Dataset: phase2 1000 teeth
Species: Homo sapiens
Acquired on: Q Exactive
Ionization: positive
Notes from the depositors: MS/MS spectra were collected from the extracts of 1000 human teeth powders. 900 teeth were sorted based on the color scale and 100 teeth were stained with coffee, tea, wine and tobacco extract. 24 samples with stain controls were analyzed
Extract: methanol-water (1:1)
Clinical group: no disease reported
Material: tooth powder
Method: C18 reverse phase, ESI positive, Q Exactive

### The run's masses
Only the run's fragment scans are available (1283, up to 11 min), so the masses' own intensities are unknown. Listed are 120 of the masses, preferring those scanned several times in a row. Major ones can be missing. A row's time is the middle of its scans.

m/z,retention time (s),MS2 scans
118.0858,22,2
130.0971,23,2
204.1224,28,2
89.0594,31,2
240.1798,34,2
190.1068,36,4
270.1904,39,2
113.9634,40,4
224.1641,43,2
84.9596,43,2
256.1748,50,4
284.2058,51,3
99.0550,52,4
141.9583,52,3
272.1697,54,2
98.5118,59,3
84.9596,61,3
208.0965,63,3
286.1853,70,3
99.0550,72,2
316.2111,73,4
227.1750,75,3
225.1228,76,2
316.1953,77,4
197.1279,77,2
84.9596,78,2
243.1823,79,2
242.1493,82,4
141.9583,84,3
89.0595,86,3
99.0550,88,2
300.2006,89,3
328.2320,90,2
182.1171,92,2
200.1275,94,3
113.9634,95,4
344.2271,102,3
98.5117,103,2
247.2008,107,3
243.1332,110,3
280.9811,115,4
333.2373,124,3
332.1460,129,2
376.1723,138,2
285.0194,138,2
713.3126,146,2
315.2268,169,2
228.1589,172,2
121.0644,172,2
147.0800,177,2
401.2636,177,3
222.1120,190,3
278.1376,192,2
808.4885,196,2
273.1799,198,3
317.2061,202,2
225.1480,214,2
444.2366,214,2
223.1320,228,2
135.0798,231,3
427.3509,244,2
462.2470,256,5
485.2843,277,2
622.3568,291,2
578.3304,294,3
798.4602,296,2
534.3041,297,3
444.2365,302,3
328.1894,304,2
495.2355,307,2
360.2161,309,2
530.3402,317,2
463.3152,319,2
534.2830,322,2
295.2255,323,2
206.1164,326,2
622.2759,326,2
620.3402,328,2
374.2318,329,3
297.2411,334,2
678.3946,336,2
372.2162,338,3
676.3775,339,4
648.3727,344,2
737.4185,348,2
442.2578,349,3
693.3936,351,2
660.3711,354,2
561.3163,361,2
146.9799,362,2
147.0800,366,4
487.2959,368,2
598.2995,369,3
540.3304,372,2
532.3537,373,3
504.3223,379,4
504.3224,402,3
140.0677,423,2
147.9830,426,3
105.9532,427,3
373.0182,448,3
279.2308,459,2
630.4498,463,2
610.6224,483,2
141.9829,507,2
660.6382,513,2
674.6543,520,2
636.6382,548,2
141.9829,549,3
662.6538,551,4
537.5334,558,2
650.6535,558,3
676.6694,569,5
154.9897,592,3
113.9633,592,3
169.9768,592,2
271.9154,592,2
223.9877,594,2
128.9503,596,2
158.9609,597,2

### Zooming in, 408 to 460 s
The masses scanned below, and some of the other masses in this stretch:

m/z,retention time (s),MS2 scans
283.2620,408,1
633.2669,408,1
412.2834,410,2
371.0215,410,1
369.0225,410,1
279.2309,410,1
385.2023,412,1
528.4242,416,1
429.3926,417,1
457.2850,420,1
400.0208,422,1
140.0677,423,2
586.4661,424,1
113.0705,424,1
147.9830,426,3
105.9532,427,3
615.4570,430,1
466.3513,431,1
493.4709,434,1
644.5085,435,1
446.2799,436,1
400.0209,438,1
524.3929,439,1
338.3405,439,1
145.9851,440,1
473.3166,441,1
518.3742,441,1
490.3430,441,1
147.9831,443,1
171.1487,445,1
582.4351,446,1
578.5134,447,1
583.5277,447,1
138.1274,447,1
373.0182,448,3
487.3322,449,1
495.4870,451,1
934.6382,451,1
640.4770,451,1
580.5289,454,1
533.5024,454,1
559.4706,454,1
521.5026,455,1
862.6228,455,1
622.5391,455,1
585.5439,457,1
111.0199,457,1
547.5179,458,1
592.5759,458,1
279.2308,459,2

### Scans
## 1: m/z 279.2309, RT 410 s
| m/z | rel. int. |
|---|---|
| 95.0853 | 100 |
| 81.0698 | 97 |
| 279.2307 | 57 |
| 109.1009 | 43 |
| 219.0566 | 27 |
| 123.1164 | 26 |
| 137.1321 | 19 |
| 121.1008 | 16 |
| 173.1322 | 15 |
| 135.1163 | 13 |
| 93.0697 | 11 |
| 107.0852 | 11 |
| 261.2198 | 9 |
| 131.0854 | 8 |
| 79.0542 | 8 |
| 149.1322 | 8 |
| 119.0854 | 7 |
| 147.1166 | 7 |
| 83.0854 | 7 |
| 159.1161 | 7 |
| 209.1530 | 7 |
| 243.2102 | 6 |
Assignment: The ion is C18H31O2+. (p = 1.00).
Annotated peaks: m/z 79.0542 C6H7+; m/z 81.0698 C6H9+ loss of C12H22O2; m/z 83.0854 C6H11+ loss of C12H20O2; m/z 93.0697 C7H9+ loss of C11H22O2; m/z 95.0853 C7H11+ loss of C11H20O2; m/z 107.0852 C8H11+ loss of C10H20O2; m/z 109.1009 C8H13+ loss of C10H18O2; m/z 119.0854 C9H11+ loss of C9H20O2; m/z 121.1008 C9H13+ loss of C9H18O2; m/z 123.1164 C9H15+ loss of C9H16O2; m/z 131.0854 C10H11+; m/z 135.1163 C10H15+ loss of C8H16O2; m/z 137.1321 C10H17+ loss of C8H14O2; m/z 147.1166 C11H15+ loss of C7H16O2; m/z 149.1322 C11H17+ loss of C7H14O2; m/z 209.1530 C13H21O2+ loss of C5H10; m/z 243.2102 C18H27+ loss of 2 H2O; m/z 261.2198 C18H29O+ loss of H2O; m/z 279.2307 precursor

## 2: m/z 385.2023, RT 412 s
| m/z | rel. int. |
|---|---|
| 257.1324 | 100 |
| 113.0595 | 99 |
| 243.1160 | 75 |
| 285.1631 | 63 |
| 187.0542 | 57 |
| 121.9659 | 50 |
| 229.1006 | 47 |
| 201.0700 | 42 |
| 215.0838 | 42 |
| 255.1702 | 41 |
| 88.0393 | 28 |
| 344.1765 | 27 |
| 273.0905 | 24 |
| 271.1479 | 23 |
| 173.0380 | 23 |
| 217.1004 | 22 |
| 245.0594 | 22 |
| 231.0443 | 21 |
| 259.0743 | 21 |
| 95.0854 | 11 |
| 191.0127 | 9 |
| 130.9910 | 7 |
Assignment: By mass alone: 113.0595 C6H9O2+, 95.0854 C7H11+, 88.0393 C3H6NO2+.

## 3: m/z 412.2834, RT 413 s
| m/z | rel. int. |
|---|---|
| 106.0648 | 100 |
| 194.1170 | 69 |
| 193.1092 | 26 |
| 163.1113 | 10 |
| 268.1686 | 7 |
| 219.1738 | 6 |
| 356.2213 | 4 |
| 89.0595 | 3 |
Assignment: Ion C26H38NO3+, likely [M+H]+ of C26H37NO3; structure open. (p = 0.99). Likely class: Benzene and substituted derivatives.
Annotated peaks: m/z 106.0648 C7H8N+; m/z 163.1113 C11H15O+; m/z 193.1092 C11H15NO2+•; m/z 194.1170 C11H16NO2+; m/z 219.1738 C15H23O+ loss of C11H15NO2; m/z 268.1686 C18H22NO+ loss of C8H16O2; m/z 356.2213 C22H30NO3+ loss of C4H8

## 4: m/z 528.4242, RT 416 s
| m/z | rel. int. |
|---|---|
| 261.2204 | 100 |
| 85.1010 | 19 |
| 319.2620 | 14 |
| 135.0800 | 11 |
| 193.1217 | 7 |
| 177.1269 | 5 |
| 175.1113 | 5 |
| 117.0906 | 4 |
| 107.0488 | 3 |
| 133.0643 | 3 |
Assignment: Ion C30H58NO6+, likely [M+NH4]+ of C30H54O6; structure open. (p = 0.95).
Annotated peaks: m/z 85.1010 C6H13+; m/z 117.0906 C6H13O2+; m/z 135.0800 C9H11O+; m/z 175.1113 C12H15O+; m/z 177.1269 C12H17O+; m/z 193.1217 C12H17O2+; m/z 261.2204 C18H29O+

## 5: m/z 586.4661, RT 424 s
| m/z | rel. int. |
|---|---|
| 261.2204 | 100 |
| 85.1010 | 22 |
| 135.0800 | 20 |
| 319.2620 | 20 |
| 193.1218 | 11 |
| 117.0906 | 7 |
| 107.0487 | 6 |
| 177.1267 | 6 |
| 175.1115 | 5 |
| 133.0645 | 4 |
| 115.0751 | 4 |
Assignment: Tentative composition C33H64NO7+. (p = 0.51).
Annotated peaks: m/z 85.1010 C6H13+; m/z 107.0487 C7H7O+; m/z 117.0906 C6H13O2+; m/z 133.0645 C9H9O+; m/z 135.0800 C9H11O+; m/z 175.1115 C12H15O+; m/z 177.1267 C12H17O+; m/z 193.1218 C12H17O2+; m/z 261.2204 C18H29O+; m/z 319.2620 C21H35O2+

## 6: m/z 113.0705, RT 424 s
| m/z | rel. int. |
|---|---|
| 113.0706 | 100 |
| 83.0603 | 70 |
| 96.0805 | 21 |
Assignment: The ion is C5H9N2O+. (p = 1.00).
Annotated peaks: m/z 83.0603 C4H7N2+ loss of CH2O; m/z 113.0706 precursor
Possible structures for C5H8N2O [M+H]+ (probability): 2H-pyrimidin-1-ylmethanol, OCN1C=CC=NC1 0.12; N#CCCN1COC1 (in silico) 0.03; other 0.85

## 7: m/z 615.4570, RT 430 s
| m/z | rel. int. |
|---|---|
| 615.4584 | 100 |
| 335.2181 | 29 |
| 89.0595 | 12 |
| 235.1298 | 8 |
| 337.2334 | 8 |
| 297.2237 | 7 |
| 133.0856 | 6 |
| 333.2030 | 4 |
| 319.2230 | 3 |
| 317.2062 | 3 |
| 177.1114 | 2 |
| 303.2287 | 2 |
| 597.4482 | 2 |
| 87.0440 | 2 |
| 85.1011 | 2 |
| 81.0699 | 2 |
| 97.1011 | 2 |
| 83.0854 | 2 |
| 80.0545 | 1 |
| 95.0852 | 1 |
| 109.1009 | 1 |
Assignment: Ion C36H64NaO6+, likely [M+Na]+ of C36H64O6; structure open. (p = 0.92). Likely class: Fatty Acyls.
Annotated peaks: m/z 81.0699 C6H9+; m/z 83.0854 C6H11+; m/z 85.1011 C6H13+; m/z 87.0440 C4H7O2+; m/z 95.0852 C7H11+; m/z 97.1011 C7H13+; m/z 109.1009 C8H13+; m/z 235.1298 C12H20NaO3+; m/z 303.2287 C18H32NaO2+; m/z 319.2230 C18H32NaO3+; m/z 333.2030 C18H30NaO4+; m/z 335.2181 C18H32NaO4+; m/z 337.2334 C18H34NaO4+; m/z 597.4482 C36H62NaO5+ loss of H2O; m/z 615.4584 precursor

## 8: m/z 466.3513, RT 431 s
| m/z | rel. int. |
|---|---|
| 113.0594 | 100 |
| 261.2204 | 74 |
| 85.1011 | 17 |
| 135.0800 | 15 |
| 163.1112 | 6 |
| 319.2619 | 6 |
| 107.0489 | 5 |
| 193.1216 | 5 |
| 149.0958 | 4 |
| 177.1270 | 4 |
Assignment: The ion is C27H48NO5+. (p = 0.99). Likely class: Benzene and substituted derivatives.
Annotated peaks: m/z 85.1011 C6H13+; m/z 107.0489 C7H7O+; m/z 113.0594 C6H9O2+; m/z 135.0800 C9H11O+; m/z 163.1112 C11H15O+; m/z 193.1216 C12H17O2+; m/z 261.2204 C18H29O+; m/z 319.2619 C21H35O2+ loss of C6H13NO3

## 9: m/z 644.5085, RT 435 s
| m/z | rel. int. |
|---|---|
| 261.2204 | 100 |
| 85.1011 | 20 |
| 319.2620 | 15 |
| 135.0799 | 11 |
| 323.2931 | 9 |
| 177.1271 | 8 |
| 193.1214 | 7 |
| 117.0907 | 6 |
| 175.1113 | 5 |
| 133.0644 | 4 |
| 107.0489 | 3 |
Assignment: Ranked ion formulas (unconfirmed): C36H70NO8+, score 0.62. Assuming C36H70NO8+: peaks explained: 323.2931 C21H39O2+, 319.2620 C21H35O2+, 261.2204 C18H29O+, 193.1214 C12H17O2+, 177.1271 C12H17O+, 175.1113 C12H15O+, 135.0799 C9H11O+, 117.0907 C6H13O2+, 85.1011 C6H13+.

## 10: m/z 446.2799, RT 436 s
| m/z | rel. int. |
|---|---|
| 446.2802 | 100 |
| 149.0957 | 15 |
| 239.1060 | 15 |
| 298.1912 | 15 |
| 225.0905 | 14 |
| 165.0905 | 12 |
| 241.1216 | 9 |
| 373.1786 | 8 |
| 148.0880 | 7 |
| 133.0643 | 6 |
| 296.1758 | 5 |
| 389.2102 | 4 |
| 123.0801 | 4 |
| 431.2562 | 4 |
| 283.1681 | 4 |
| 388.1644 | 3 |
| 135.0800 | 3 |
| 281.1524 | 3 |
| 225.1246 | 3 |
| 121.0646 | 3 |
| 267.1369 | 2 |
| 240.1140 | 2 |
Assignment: Tentative composition C27H41ClNO2+. (p = 0.83). Likely class: Benzene and substituted derivatives. This scan alone may not settle the call.
Annotated peaks: m/z 121.0646 C8H9O+; m/z 123.0801 C8H11O+; m/z 133.0643 C9H9O+; m/z 135.0800 C9H11O+; m/z 148.0880 C7H15ClN+; m/z 149.0957 C10H13O+; m/z 165.0905 C10H13O2+; m/z 225.0905 C15H13O2+; m/z 239.1060 C16H15O2+; m/z 240.1140 C13H19ClNO+; m/z 241.1216 C16H17O2+; m/z 267.1369 C15H22ClNO+•; m/z 281.1524 C16H24ClNO+•; m/z 283.1681 C19H23O2+ loss of C8H18ClN; m/z 296.1758 C17H27ClNO+ loss of C10H14O; m/z 298.1912 C17H29ClNO+ loss of C10H12O; m/z 389.2102 C23H32ClNO2+•; m/z 431.2562 C26H38ClNO2+•; m/z 446.2802 precursor
Possible structures for C27H41ClNO2 [M]+ (probability): Strepthonium A, CC(C)(C)CC(C)(C)c1ccc(OCCOCC[N+](C)(C)Cc2ccccc2)c(Cl)c1 0.15; other 0.85

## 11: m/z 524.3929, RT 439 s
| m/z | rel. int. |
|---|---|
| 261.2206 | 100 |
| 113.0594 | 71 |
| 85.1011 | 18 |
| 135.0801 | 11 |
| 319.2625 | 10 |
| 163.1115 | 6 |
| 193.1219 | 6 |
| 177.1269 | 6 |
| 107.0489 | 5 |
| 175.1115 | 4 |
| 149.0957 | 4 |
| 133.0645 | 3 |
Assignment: The ion is C30H54NO6+. (p = 0.97).
Annotated peaks: m/z 85.1011 C6H13+; m/z 107.0489 C7H7O+; m/z 113.0594 C6H9O2+; m/z 135.0801 C9H11O+; m/z 149.0957 C10H13O+; m/z 163.1115 C11H15O+; m/z 175.1115 C12H15O+; m/z 177.1269 C12H17O+; m/z 193.1219 C12H17O2+; m/z 261.2206 C18H29O+; m/z 319.2625 C21H35O2+

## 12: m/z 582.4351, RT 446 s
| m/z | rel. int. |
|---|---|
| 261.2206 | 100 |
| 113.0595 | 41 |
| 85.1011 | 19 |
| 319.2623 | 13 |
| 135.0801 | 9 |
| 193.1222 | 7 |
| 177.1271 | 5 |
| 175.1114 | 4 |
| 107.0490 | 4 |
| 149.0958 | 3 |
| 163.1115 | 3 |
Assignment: Tentative composition C33H60NO7+. (p = 0.51).
Annotated peaks: m/z 85.1011 C6H13+; m/z 113.0595 C6H9O2+; m/z 135.0801 C9H11O+; m/z 175.1114 C12H15O+; m/z 177.1271 C12H17O+; m/z 193.1222 C12H17O2+; m/z 261.2206 C18H29O+; m/z 319.2623 C21H35O2+

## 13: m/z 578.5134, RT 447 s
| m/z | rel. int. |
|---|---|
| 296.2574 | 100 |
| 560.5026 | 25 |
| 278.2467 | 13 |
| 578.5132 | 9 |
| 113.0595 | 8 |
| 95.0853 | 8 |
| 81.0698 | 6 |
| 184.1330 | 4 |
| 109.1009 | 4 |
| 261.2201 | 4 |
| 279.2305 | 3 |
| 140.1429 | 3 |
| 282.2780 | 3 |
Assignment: Tentative composition C36H68NO4+. This scan alone may not settle the call. (p = 0.72).
Annotated peaks: m/z 81.0698 C6H9+; m/z 95.0853 C7H11+; m/z 109.1009 C8H13+; m/z 113.0595 C6H9O2+; m/z 184.1330 C10H18NO2+; m/z 278.2467 C18H32NO+; m/z 296.2574 C18H34NO2+; m/z 560.5026 C36H66NO3+ loss of H2O; m/z 578.5132 precursor

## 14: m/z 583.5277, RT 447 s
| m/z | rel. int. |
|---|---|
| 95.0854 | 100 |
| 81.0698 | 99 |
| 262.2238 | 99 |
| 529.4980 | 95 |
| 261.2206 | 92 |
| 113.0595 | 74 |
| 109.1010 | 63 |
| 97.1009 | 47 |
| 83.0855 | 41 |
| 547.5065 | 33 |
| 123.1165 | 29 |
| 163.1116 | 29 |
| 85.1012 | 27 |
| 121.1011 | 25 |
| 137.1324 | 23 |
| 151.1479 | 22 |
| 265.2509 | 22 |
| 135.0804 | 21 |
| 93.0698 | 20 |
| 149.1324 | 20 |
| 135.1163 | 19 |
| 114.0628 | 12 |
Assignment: Ion C36H71O5+, likely [M+H]+ of C36H70O5; structure open. (p = 0.87).
Annotated peaks: m/z 81.0698 C6H9+; m/z 83.0855 C6H11+; m/z 85.1012 C6H13+; m/z 93.0698 C7H9+; m/z 95.0854 C7H11+; m/z 97.1009 C7H13+; m/z 109.1010 C8H13+; m/z 113.0595 C6H9O2+; m/z 121.1011 C9H13+; m/z 123.1165 C9H15+; m/z 135.0804 C9H11O+; m/z 135.1163 C10H15+; m/z 137.1324 C10H17+; m/z 149.1324 C11H17+; m/z 151.1479 C11H19+; m/z 163.1116 C11H15O+; m/z 261.2206 C18H29O+; m/z 265.2509 C18H33O+; m/z 529.4980 C36H65O2+ loss of 3 H2O; m/z 547.5065 C36H67O3+ loss of 2 H2O

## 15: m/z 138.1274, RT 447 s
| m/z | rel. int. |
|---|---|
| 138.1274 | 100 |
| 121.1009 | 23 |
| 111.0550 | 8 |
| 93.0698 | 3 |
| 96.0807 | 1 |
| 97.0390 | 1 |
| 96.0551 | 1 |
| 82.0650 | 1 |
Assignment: The ion is C9H16N+. (p = 1.00).
Annotated peaks: m/z 93.0698 C7H9+ loss of C2H7N; m/z 96.0807 C6H10N+ loss of C3H6; m/z 121.1009 C9H13+ loss of NH3; m/z 138.1274 precursor

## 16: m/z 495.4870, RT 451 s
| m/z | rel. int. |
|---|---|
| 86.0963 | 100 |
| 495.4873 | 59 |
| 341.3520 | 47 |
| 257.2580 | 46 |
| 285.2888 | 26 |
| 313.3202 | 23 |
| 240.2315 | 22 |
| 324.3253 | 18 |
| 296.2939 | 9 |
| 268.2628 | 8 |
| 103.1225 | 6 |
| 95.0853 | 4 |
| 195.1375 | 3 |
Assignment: Ion C31H63N2O2+, likely [M+H]+ of C31H62N2O2; structure open. (p = 0.91). Likely class: Fatty Acyls.
Annotated peaks: m/z 86.0963 C5H12N+; m/z 103.1225 C5H15N2+; m/z 240.2315 C15H30NO+; m/z 257.2580 C15H33N2O+; m/z 268.2628 C17H34NO+; m/z 285.2888 C17H37N2O+; m/z 296.2939 C19H38NO+ loss of C12H25NO; m/z 313.3202 C19H41N2O+ loss of C12H22O; m/z 324.3253 C21H42NO+ loss of C10H21NO; m/z 341.3520 C21H45N2O+ loss of C10H18O; m/z 495.4873 precursor
Possible structures for C31H62N2O2 [M+H]+ (probability): CCCCCCCCCCCCCC(=O)NCCCCCNC(=O)CCCCCCCCCCC (in silico) 0.06; CCCCCCCCCCCCCCCC(=O)NCCCCCNC(=O)CCCCCCCCC (in silico) 0.06; N-[7-(dodecanoylamino)heptyl]dodecanamide, CCCCCCCCCCCC(=O)NCCCCCCCNC(=O)CCCCCCCCCCC 0.03; other 0.85

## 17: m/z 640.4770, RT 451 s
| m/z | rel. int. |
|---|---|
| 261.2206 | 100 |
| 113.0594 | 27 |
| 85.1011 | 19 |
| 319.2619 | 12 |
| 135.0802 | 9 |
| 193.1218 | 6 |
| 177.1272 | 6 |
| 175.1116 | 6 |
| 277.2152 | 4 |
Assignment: Ranked ion formulas (unconfirmed): C36H66NO8+, score 0.78. Assuming C36H66NO8+: fragment formulas: 319.2619 C21H35O2+, 277.2152 C18H29O2+, 261.2206 C18H29O+, 193.1218 C12H17O2+, 177.1272 C12H17O+, 175.1116 C12H15O+, 135.0802 C9H11O+, 113.0594 C6H9O2+, 85.1011 C6H13+.

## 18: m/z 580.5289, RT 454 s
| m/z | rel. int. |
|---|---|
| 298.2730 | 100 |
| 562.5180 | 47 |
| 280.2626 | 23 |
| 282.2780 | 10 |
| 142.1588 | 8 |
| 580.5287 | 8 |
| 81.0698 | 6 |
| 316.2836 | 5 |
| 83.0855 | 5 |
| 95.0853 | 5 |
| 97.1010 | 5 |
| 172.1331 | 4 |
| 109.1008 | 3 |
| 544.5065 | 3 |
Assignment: Probably Cer 36:2;O3, C36H69NO4, as [M+H]+. (p = 0.83).
Annotated peaks: m/z 81.0698 C6H9+; m/z 83.0855 C6H11+; m/z 95.0853 C7H11+; m/z 97.1010 C7H13+; m/z 142.1588 C9H20N+; m/z 172.1331 C9H18NO2+; m/z 280.2626 C18H34NO+; m/z 282.2780 C18H36NO+; m/z 298.2730 C18H36NO2+; m/z 316.2836 C18H38NO3+; m/z 562.5180 C36H68NO3+ loss of H2O; m/z 580.5287 precursor

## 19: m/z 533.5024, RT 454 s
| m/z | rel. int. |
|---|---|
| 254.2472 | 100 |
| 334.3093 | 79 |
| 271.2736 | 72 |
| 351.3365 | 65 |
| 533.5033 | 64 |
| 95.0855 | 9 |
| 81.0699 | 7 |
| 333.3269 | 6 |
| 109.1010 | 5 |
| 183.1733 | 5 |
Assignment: The ion is C34H65N2O2+. (p = 0.99). Likely class: Fatty Acyls.
Annotated peaks: m/z 81.0699 C6H9+; m/z 95.0855 C7H11+; m/z 109.1010 C8H13+; m/z 183.1733 C12H23O+; m/z 254.2472 C16H32NO+; m/z 271.2736 C16H35N2O+; m/z 333.3269 C22H41N2+; m/z 334.3093 C22H40NO+ loss of C12H25NO; m/z 351.3365 C22H43N2O+ loss of C12H22O; m/z 533.5033 precursor

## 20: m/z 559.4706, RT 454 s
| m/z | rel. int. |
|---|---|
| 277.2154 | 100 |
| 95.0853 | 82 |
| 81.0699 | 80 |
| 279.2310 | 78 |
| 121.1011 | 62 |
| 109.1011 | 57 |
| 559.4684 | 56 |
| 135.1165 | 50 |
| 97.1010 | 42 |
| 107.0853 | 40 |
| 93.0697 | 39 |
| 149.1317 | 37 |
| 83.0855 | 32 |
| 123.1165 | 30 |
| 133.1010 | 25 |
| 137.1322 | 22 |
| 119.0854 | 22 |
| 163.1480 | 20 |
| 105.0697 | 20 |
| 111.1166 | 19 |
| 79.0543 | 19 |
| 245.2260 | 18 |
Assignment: Tentative composition C36H63O4+. (p = 0.63).
Annotated peaks: m/z 79.0543 C6H7+; m/z 81.0699 C6H9+; m/z 83.0855 C6H11+; m/z 93.0697 C7H9+; m/z 95.0853 C7H11+; m/z 97.1010 C7H13+; m/z 105.0697 C8H9+; m/z 107.0853 C8H11+; m/z 109.1011 C8H13+; m/z 111.1166 C8H15+; m/z 119.0854 C9H11+; m/z 121.1011 C9H13+; m/z 123.1165 C9H15+; m/z 133.1010 C10H13+; m/z 135.1165 C10H15+; m/z 137.1322 C10H17+; m/z 149.1317 C11H17+; m/z 163.1480 C12H19+; m/z 245.2260 C18H29+; m/z 277.2154 C18H29O2+; m/z 279.2310 C18H31O2+; m/z 559.4684 precursor

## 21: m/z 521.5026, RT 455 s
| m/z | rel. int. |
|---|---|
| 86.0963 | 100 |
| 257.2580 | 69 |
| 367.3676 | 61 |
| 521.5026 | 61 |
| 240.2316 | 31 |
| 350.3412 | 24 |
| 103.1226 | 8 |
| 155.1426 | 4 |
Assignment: Tentative composition C33H65N2O2+. (p = 0.51).
Annotated peaks: m/z 86.0963 C5H12N+; m/z 103.1226 C5H15N2+; m/z 155.1426 C10H19O+; m/z 240.2316 C15H30NO+; m/z 257.2580 C15H33N2O+; m/z 350.3412 C23H44NO+ loss of C10H21NO; m/z 367.3676 C23H47N2O+ loss of C10H18O; m/z 521.5026 precursor

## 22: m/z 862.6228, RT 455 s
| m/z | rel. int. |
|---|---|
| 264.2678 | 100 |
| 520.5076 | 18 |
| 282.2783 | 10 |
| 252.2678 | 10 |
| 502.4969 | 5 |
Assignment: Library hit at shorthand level: Hex2Cer 18:1;O2/16:0 | C46H87NO13 | [M+H]+. (dihexosylceramide).
Annotated peaks: m/z 252.2678 C17H34N+; m/z 264.2678 C18H34N+; m/z 282.2783 C18H36NO+; m/z 502.4969 C34H64NO+; m/z 520.5076 C34H66NO2+

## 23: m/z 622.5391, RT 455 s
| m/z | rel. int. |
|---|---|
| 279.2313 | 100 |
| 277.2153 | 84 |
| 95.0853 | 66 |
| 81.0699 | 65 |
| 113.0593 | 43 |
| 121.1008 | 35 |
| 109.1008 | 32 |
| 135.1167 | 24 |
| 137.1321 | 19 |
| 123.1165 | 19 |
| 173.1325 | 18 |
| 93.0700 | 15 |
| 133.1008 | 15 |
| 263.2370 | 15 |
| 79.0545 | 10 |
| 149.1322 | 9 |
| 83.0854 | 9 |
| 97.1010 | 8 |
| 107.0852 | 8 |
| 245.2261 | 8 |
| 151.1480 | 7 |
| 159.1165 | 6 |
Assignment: Tentative composition C38H72NO5+.
Annotated peaks: m/z 79.0545 C6H7+; m/z 81.0699 C6H9+; m/z 83.0854 C6H11+; m/z 93.0700 C7H9+; m/z 95.0853 C7H11+; m/z 97.1010 C7H13+; m/z 107.0852 C8H11+; m/z 109.1008 C8H13+; m/z 113.0593 C6H9O2+; m/z 121.1008 C9H13+; m/z 123.1165 C9H15+; m/z 133.1008 C10H13+; m/z 135.1167 C10H15+; m/z 137.1321 C10H17+; m/z 149.1322 C11H17+; m/z 151.1480 C11H19+; m/z 159.1165 C12H15+; m/z 173.1325 C13H17+; m/z 245.2261 C18H29+; m/z 263.2370 C18H31O+; m/z 277.2153 C18H29O2+; m/z 279.2313 C18H31O2+

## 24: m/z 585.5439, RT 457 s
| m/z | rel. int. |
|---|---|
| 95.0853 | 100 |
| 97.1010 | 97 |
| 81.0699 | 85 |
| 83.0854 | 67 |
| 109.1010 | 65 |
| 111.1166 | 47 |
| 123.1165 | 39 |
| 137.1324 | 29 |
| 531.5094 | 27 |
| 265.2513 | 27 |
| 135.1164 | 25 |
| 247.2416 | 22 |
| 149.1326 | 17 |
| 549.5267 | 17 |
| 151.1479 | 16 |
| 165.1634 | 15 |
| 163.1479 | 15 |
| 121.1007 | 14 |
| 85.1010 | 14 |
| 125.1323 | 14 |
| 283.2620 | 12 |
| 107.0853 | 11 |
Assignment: Tentative composition C36H73O5+. (p = 0.70).
Annotated peaks: m/z 81.0699 C6H9+; m/z 83.0854 C6H11+; m/z 85.1010 C6H13+; m/z 95.0853 C7H11+; m/z 97.1010 C7H13+; m/z 107.0853 C8H11+; m/z 109.1010 C8H13+; m/z 111.1166 C8H15+; m/z 121.1007 C9H13+; m/z 123.1165 C9H15+; m/z 125.1323 C9H17+; m/z 135.1164 C10H15+; m/z 137.1324 C10H17+; m/z 149.1326 C11H17+; m/z 151.1479 C11H19+; m/z 163.1479 C12H19+; m/z 165.1634 C12H21+; m/z 247.2416 C18H31+; m/z 265.2513 C18H33O+; m/z 283.2620 C18H35O2+

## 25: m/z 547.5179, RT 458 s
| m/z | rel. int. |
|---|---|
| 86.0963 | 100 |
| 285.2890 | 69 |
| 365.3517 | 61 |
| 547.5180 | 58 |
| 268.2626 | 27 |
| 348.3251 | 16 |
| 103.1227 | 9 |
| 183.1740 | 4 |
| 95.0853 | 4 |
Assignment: The ion is C35H67N2O2+. (p = 0.99). Likely class: Fatty Acyls.
Annotated peaks: m/z 86.0963 C5H12N+; m/z 95.0853 C7H11+; m/z 103.1227 C5H15N2+; m/z 183.1740 C12H23O+; m/z 268.2626 C17H34NO+; m/z 285.2890 C17H37N2O+; m/z 348.3251 C23H42NO+ loss of C12H25NO; m/z 365.3517 C23H45N2O+ loss of C12H22O; m/z 547.5180 precursor

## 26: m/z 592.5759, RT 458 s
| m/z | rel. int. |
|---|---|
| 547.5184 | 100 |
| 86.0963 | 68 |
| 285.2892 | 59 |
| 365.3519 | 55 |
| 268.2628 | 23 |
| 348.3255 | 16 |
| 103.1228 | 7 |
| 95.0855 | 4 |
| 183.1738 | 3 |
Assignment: Ranked ion formulas (unconfirmed): C37H74N3O2+, score 0.61. Assuming C37H74N3O2+: fragment formulas: 547.5184 C35H67N2O2+, 365.3519 C23H45N2O+, 348.3255 C23H42NO+, 285.2892 C17H37N2O+, 268.2628 C17H34NO+, 103.1228 C5H15N2+, 86.0963 C5H12N+. Neutral losses: C2H7N to 547.5184.

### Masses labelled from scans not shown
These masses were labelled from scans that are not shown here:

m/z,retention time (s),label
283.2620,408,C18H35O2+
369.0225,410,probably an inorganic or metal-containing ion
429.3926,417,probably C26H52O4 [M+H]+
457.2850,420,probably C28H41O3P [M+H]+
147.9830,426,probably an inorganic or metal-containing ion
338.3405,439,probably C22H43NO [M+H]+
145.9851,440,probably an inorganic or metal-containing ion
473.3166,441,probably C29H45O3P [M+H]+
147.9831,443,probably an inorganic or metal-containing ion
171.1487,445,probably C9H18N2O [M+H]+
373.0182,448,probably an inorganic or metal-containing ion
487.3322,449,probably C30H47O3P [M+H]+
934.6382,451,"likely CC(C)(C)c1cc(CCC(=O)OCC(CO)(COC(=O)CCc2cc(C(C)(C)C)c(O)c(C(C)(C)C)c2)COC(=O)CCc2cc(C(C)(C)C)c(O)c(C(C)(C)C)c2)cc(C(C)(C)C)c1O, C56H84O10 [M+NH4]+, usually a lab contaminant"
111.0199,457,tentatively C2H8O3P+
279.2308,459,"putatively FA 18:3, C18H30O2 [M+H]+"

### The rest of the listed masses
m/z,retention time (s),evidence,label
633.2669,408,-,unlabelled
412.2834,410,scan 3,probably C26H37NO3 [M+H]+
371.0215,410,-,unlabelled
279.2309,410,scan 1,C18H31O2+
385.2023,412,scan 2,unlabelled
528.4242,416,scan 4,probably C30H54O6 [M+NH4]+
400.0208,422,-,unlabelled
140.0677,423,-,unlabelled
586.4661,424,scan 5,tentatively C33H64NO7+
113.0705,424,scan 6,C5H9N2O+
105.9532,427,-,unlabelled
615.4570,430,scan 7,probably C36H64O6 [M+Na]+
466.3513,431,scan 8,C27H48NO5+
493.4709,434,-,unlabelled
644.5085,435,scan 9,unlabelled
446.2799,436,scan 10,tentatively C27H41ClNO2+
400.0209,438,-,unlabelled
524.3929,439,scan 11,C30H54NO6+
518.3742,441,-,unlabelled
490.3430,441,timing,probably [M+NH4]+ of the molecule that gives 473.3166 (C29H45O3P)
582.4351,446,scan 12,tentatively C33H60NO7+
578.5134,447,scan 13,tentatively C36H68NO4+
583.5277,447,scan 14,probably C36H70O5 [M+H]+
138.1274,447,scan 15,C9H16N+
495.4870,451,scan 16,probably C31H62N2O2 [M+H]+
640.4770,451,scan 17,unlabelled
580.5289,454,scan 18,"likely Cer 36:2;O3, C36H69NO4 [M+H]+"
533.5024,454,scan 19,C34H65N2O2+
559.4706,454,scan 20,tentatively C36H63O4+
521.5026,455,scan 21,tentatively C33H65N2O2+
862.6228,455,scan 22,"putatively Hex2Cer 18:1;O2/16:0, C46H87NO13 [M+H]+"
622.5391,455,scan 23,tentatively C38H72NO5+
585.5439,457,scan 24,tentatively C36H73O5+
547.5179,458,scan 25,C35H67N2O2+
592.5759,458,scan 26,unlabelled

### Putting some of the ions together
- At 441 s, 2 masses probably come from one molecule, C29H45O3P: 473.3166 [M+H]+ and 490.3430 [M+NH4]+.